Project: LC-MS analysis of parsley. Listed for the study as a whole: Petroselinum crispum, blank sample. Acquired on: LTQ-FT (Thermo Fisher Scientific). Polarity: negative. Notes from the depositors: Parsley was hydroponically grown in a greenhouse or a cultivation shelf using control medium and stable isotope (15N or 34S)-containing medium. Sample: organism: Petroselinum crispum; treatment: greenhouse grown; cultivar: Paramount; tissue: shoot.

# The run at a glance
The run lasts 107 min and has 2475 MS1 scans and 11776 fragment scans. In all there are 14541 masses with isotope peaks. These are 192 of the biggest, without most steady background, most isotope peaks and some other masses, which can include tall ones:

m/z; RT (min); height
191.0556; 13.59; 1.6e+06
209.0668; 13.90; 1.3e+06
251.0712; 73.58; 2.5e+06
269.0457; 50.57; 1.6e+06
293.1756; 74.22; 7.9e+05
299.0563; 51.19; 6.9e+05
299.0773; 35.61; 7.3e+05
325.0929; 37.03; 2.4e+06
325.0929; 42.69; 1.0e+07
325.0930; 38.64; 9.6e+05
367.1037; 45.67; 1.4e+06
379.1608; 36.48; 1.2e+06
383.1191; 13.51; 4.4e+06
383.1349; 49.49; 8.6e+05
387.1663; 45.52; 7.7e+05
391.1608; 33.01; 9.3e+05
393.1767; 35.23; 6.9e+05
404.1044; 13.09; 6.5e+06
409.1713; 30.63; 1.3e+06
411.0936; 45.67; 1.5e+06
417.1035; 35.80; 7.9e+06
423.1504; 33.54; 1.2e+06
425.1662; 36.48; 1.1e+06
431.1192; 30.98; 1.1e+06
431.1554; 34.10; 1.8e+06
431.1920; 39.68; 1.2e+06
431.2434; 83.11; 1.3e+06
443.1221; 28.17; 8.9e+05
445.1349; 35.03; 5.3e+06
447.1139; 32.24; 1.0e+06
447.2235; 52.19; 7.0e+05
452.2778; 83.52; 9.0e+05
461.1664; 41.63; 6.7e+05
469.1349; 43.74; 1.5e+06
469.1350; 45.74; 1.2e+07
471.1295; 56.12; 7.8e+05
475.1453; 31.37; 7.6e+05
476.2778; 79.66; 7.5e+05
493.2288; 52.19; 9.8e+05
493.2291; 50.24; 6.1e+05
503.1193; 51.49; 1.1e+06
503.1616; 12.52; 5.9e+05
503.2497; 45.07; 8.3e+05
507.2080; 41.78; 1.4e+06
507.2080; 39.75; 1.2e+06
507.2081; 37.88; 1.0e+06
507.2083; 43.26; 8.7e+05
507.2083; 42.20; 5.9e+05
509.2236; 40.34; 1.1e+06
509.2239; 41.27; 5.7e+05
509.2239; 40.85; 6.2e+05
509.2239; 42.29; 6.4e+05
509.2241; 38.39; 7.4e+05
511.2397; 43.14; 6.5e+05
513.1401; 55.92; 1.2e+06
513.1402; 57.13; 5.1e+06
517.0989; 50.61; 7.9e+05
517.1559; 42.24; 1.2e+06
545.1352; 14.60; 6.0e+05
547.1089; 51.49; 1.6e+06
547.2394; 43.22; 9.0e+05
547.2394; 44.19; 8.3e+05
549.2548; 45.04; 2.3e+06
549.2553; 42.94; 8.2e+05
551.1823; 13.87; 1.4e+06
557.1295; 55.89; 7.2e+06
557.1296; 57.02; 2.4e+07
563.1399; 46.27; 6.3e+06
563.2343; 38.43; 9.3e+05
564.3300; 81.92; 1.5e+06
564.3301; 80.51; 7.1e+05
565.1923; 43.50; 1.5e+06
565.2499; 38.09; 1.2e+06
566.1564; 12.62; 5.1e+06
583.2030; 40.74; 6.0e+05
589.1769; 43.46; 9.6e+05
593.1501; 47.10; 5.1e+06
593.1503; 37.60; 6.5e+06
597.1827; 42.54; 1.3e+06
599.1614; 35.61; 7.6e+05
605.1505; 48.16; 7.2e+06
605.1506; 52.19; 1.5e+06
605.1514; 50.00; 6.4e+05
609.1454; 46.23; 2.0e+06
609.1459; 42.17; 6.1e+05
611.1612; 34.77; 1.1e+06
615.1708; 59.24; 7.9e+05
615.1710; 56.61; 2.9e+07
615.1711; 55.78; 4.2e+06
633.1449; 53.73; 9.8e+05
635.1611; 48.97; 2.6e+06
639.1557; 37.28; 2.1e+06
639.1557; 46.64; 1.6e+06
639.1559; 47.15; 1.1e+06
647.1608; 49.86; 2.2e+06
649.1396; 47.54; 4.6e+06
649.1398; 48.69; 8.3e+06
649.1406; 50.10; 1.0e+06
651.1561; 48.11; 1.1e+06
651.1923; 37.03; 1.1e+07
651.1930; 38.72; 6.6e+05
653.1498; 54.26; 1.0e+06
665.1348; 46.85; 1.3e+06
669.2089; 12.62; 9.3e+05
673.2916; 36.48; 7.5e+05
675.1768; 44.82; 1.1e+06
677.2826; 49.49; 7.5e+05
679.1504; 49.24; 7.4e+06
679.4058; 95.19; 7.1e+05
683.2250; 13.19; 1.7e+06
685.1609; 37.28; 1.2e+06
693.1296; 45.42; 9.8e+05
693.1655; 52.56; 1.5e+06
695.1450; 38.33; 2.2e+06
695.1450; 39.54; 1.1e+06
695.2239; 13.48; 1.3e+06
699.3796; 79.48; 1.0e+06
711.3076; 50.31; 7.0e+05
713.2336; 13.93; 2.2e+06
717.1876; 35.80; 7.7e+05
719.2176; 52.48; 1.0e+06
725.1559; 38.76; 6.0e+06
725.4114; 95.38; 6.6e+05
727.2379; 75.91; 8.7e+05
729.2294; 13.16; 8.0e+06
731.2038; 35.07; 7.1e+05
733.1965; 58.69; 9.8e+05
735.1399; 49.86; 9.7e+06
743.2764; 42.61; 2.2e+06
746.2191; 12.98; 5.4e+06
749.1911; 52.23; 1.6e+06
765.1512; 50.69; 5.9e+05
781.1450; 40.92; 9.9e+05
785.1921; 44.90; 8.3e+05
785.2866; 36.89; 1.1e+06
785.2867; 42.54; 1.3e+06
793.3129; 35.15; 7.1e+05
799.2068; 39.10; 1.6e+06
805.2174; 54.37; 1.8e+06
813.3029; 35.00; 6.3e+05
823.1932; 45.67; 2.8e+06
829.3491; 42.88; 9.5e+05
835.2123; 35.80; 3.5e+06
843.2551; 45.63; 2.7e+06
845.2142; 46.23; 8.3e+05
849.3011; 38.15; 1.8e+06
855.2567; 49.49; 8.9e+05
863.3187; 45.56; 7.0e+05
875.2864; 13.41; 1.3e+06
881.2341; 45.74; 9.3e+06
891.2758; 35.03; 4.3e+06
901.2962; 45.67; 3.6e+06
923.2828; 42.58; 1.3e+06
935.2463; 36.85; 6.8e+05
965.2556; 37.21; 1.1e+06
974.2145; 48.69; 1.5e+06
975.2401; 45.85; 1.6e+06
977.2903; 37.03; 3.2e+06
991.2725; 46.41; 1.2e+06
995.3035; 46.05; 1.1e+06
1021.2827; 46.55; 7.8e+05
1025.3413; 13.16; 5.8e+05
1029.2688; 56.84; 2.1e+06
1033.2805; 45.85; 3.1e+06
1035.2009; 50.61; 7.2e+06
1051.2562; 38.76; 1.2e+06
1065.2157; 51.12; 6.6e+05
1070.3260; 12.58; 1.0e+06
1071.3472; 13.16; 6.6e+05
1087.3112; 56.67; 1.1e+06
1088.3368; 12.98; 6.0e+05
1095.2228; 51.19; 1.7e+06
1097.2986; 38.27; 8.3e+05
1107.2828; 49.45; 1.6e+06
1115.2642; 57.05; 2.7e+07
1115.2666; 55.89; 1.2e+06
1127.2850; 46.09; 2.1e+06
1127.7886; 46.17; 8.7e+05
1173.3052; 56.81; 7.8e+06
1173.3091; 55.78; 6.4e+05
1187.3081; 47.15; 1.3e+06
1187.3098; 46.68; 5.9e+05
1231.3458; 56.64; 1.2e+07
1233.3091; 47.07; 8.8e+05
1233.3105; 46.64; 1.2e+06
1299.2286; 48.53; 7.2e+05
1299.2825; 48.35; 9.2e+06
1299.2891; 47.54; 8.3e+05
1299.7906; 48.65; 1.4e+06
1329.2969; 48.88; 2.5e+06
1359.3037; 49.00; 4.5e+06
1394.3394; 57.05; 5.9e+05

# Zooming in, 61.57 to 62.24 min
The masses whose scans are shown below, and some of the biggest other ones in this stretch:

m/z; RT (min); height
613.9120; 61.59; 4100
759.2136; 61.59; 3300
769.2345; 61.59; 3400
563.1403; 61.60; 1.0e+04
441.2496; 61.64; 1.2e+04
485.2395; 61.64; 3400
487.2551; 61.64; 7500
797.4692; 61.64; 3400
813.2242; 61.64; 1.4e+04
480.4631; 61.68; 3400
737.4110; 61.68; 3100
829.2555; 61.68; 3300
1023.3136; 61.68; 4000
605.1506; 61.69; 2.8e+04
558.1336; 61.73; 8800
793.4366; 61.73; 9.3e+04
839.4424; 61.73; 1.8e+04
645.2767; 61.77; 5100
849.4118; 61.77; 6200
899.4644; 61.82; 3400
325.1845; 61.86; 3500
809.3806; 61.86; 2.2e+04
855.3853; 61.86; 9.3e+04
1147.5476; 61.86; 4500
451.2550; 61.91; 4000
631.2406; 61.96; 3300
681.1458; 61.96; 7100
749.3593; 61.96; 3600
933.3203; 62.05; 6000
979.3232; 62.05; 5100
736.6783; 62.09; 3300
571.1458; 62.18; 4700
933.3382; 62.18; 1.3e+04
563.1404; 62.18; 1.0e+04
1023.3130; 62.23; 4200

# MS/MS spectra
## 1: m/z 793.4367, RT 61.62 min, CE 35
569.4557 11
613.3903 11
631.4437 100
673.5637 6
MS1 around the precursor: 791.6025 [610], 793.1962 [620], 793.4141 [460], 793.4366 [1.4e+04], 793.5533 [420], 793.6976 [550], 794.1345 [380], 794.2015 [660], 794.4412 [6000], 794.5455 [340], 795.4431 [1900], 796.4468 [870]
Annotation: The ion is C42H65O14-. This scan alone may not settle the call.

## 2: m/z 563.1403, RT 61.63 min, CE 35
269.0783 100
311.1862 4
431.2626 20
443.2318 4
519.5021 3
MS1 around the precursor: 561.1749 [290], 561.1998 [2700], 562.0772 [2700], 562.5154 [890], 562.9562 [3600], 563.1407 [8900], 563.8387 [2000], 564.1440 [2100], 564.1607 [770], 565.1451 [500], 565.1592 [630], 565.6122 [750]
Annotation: Best ion formula, uncertain: C26H27O14-. Another ion of the same compound would help confirm this. Some main peaks are unassigned, so the spectrum may be mixed.

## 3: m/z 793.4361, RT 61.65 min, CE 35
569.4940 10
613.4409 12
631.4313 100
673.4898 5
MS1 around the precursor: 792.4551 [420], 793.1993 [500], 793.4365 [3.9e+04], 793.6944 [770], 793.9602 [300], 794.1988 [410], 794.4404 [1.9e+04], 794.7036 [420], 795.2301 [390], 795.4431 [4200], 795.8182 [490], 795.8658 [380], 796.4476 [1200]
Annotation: Best ion formula, uncertain: C42H65O14-. This scan alone may not settle the call.

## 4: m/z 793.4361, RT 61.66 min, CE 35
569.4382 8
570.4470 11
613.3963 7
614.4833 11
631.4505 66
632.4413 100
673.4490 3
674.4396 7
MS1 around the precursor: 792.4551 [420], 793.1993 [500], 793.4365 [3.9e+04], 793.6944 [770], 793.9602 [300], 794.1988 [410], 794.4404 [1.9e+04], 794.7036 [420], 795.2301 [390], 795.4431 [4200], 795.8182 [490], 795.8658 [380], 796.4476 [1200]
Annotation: The ion is C42H65O14-. This scan alone may not settle the call.

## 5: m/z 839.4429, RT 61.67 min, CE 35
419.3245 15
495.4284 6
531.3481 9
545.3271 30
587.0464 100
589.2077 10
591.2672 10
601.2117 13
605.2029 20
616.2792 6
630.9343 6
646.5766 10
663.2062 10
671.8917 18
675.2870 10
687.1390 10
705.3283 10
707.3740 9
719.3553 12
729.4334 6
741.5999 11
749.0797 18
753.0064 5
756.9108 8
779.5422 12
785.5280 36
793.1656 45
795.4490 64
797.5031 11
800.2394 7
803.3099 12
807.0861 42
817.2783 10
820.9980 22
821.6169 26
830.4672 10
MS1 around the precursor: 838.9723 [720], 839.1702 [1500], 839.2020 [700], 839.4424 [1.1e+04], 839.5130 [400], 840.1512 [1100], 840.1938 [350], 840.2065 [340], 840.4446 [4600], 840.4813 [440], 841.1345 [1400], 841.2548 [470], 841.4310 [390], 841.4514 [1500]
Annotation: Best ion formula, uncertain: C43H67O16-. Some main peaks are unassigned, so the spectrum may be mixed.

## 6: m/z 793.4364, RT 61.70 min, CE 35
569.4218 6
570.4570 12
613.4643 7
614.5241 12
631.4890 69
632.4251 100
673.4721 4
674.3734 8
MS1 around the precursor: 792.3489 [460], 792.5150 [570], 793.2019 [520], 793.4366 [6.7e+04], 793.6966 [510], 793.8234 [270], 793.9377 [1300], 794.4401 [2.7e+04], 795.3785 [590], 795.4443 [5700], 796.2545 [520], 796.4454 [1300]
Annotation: The ion is C42H65O14-. This scan alone may not settle the call.

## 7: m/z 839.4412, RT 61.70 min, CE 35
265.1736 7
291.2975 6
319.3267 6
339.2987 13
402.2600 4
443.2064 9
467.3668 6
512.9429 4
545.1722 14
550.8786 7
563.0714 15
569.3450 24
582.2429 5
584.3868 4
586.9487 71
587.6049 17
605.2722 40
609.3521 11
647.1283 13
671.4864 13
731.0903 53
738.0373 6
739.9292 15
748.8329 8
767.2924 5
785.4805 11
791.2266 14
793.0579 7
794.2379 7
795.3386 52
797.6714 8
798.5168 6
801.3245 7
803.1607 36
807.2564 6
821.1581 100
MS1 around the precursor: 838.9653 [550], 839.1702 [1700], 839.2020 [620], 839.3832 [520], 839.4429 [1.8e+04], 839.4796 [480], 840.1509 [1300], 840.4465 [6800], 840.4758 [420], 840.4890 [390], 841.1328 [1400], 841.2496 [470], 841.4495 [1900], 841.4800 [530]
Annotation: Best ion formula, uncertain: C43H67O16-. This scan alone may not settle the call. Some main peaks are unassigned, so the spectrum may be mixed.

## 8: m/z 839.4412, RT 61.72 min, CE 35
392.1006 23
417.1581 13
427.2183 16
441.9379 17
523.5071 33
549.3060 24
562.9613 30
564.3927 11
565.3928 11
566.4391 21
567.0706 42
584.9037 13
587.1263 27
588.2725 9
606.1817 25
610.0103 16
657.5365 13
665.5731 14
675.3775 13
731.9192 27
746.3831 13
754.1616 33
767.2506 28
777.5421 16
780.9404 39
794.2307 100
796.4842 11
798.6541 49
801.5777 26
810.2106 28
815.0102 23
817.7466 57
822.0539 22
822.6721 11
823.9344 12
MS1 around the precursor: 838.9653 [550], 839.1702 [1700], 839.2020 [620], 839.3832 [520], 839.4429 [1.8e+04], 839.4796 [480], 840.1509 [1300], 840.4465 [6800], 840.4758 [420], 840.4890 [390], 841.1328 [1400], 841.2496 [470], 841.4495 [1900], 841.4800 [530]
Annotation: Best ion formula, uncertain: C43H67O16-. This scan alone may not settle the call. Some main peaks are unassigned, so the spectrum may be mixed.

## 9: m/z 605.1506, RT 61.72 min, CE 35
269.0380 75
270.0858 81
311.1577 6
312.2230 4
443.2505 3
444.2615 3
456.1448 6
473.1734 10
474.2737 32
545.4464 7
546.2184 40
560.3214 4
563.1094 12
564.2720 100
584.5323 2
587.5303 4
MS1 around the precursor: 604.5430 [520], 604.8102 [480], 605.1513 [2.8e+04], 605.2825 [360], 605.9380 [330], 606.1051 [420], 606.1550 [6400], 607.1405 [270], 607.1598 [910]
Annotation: Best ion formula, uncertain: C28H29O15-. This scan alone may not settle the call. Some main peaks are unassigned, so the spectrum may be mixed.

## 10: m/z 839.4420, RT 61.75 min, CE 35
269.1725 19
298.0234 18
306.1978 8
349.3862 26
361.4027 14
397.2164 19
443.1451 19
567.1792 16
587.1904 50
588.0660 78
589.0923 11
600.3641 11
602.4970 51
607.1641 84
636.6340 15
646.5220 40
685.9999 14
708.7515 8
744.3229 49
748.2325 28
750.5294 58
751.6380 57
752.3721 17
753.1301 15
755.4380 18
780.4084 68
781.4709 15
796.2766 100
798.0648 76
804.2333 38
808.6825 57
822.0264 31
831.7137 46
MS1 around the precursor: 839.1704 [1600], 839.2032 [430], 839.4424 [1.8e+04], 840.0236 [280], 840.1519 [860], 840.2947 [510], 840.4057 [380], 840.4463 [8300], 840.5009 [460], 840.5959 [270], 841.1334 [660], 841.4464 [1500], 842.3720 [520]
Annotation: Best ion formula, uncertain: C43H67O16-. Some main peaks are unassigned, so the spectrum may be mixed.

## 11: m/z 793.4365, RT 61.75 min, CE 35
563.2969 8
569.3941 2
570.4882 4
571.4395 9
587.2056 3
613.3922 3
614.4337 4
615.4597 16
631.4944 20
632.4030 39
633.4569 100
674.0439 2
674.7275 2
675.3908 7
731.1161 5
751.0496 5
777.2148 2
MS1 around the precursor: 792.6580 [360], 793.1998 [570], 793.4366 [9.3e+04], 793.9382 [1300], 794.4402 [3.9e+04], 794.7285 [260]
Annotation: The ion is C42H65O14-. This scan alone may not settle the call.

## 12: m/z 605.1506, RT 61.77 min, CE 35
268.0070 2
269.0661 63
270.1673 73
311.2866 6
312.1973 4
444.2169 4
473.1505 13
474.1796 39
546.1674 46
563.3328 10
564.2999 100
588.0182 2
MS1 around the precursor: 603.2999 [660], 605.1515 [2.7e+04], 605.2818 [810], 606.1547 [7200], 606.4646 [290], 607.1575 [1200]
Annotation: Best ion formula, uncertain: C28H29O15-. This scan alone may not settle the call. Some main peaks are unassigned, so the spectrum may be mixed.

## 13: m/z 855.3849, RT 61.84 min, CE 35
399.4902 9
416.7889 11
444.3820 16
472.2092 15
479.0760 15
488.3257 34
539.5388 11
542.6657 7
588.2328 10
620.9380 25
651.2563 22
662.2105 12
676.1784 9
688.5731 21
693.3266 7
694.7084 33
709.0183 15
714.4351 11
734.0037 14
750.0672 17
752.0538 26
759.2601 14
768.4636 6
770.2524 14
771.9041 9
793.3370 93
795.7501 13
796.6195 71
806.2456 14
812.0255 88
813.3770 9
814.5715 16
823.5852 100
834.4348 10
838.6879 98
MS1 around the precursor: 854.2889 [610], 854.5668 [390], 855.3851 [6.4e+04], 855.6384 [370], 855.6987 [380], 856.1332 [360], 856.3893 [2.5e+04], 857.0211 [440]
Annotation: Best ion formula, uncertain: C35H55N10O15-. Some main peaks are unassigned, so the spectrum may be mixed.

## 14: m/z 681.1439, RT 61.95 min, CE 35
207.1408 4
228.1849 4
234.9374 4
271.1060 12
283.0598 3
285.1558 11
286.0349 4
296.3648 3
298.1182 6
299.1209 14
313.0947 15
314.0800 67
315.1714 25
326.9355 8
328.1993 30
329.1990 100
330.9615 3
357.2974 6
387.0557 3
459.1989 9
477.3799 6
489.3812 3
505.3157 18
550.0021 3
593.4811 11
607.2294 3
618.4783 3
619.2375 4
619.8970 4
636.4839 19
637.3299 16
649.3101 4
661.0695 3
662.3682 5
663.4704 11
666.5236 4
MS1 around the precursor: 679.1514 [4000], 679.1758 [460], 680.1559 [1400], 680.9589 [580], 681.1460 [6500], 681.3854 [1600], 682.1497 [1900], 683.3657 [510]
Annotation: Unknown.

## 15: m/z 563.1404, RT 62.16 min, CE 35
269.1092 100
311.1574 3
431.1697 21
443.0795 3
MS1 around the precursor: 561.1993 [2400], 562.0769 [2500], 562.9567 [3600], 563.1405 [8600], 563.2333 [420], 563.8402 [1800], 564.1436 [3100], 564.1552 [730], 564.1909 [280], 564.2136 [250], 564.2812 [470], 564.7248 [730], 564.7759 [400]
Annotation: The ion is C26H27O14-. This scan alone may not settle the call. Some main peaks are unassigned, so the spectrum may be mixed.

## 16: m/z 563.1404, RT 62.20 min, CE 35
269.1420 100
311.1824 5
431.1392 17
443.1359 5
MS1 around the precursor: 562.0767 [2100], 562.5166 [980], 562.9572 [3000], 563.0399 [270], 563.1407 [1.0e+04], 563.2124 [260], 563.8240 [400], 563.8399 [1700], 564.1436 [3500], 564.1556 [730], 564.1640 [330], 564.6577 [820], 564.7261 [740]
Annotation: Best ion formula, uncertain: C26H27O14-. This scan alone may not settle the call.

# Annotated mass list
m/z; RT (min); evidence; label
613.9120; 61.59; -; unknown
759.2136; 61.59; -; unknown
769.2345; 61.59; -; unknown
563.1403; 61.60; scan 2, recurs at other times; tentatively C26H27O14- (the spectrum may be mixed) (perhaps background, or a peak's tail)
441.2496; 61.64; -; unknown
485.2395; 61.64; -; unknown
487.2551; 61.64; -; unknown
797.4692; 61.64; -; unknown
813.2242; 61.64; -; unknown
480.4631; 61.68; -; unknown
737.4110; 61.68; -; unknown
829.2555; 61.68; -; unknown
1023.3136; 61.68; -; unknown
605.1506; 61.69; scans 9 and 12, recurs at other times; tentatively C28H29O15- (the spectrum may be mixed) (perhaps background, or a peak's tail)
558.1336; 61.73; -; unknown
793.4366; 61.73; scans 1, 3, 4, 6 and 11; probably C42H65O14-
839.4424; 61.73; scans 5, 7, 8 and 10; tentatively C43H67O16- (the spectrum may be mixed)
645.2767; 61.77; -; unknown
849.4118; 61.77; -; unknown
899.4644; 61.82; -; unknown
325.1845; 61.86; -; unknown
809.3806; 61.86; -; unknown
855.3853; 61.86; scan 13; tentatively C35H55N10O15- (the spectrum may be mixed)
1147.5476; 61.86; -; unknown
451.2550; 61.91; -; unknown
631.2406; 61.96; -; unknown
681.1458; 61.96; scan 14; unknown
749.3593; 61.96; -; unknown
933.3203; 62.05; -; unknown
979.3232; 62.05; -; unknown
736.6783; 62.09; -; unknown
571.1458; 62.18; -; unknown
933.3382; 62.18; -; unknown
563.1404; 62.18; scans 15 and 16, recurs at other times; probably C26H27O14- (the spectrum may be mixed) (perhaps background, or a peak's tail)
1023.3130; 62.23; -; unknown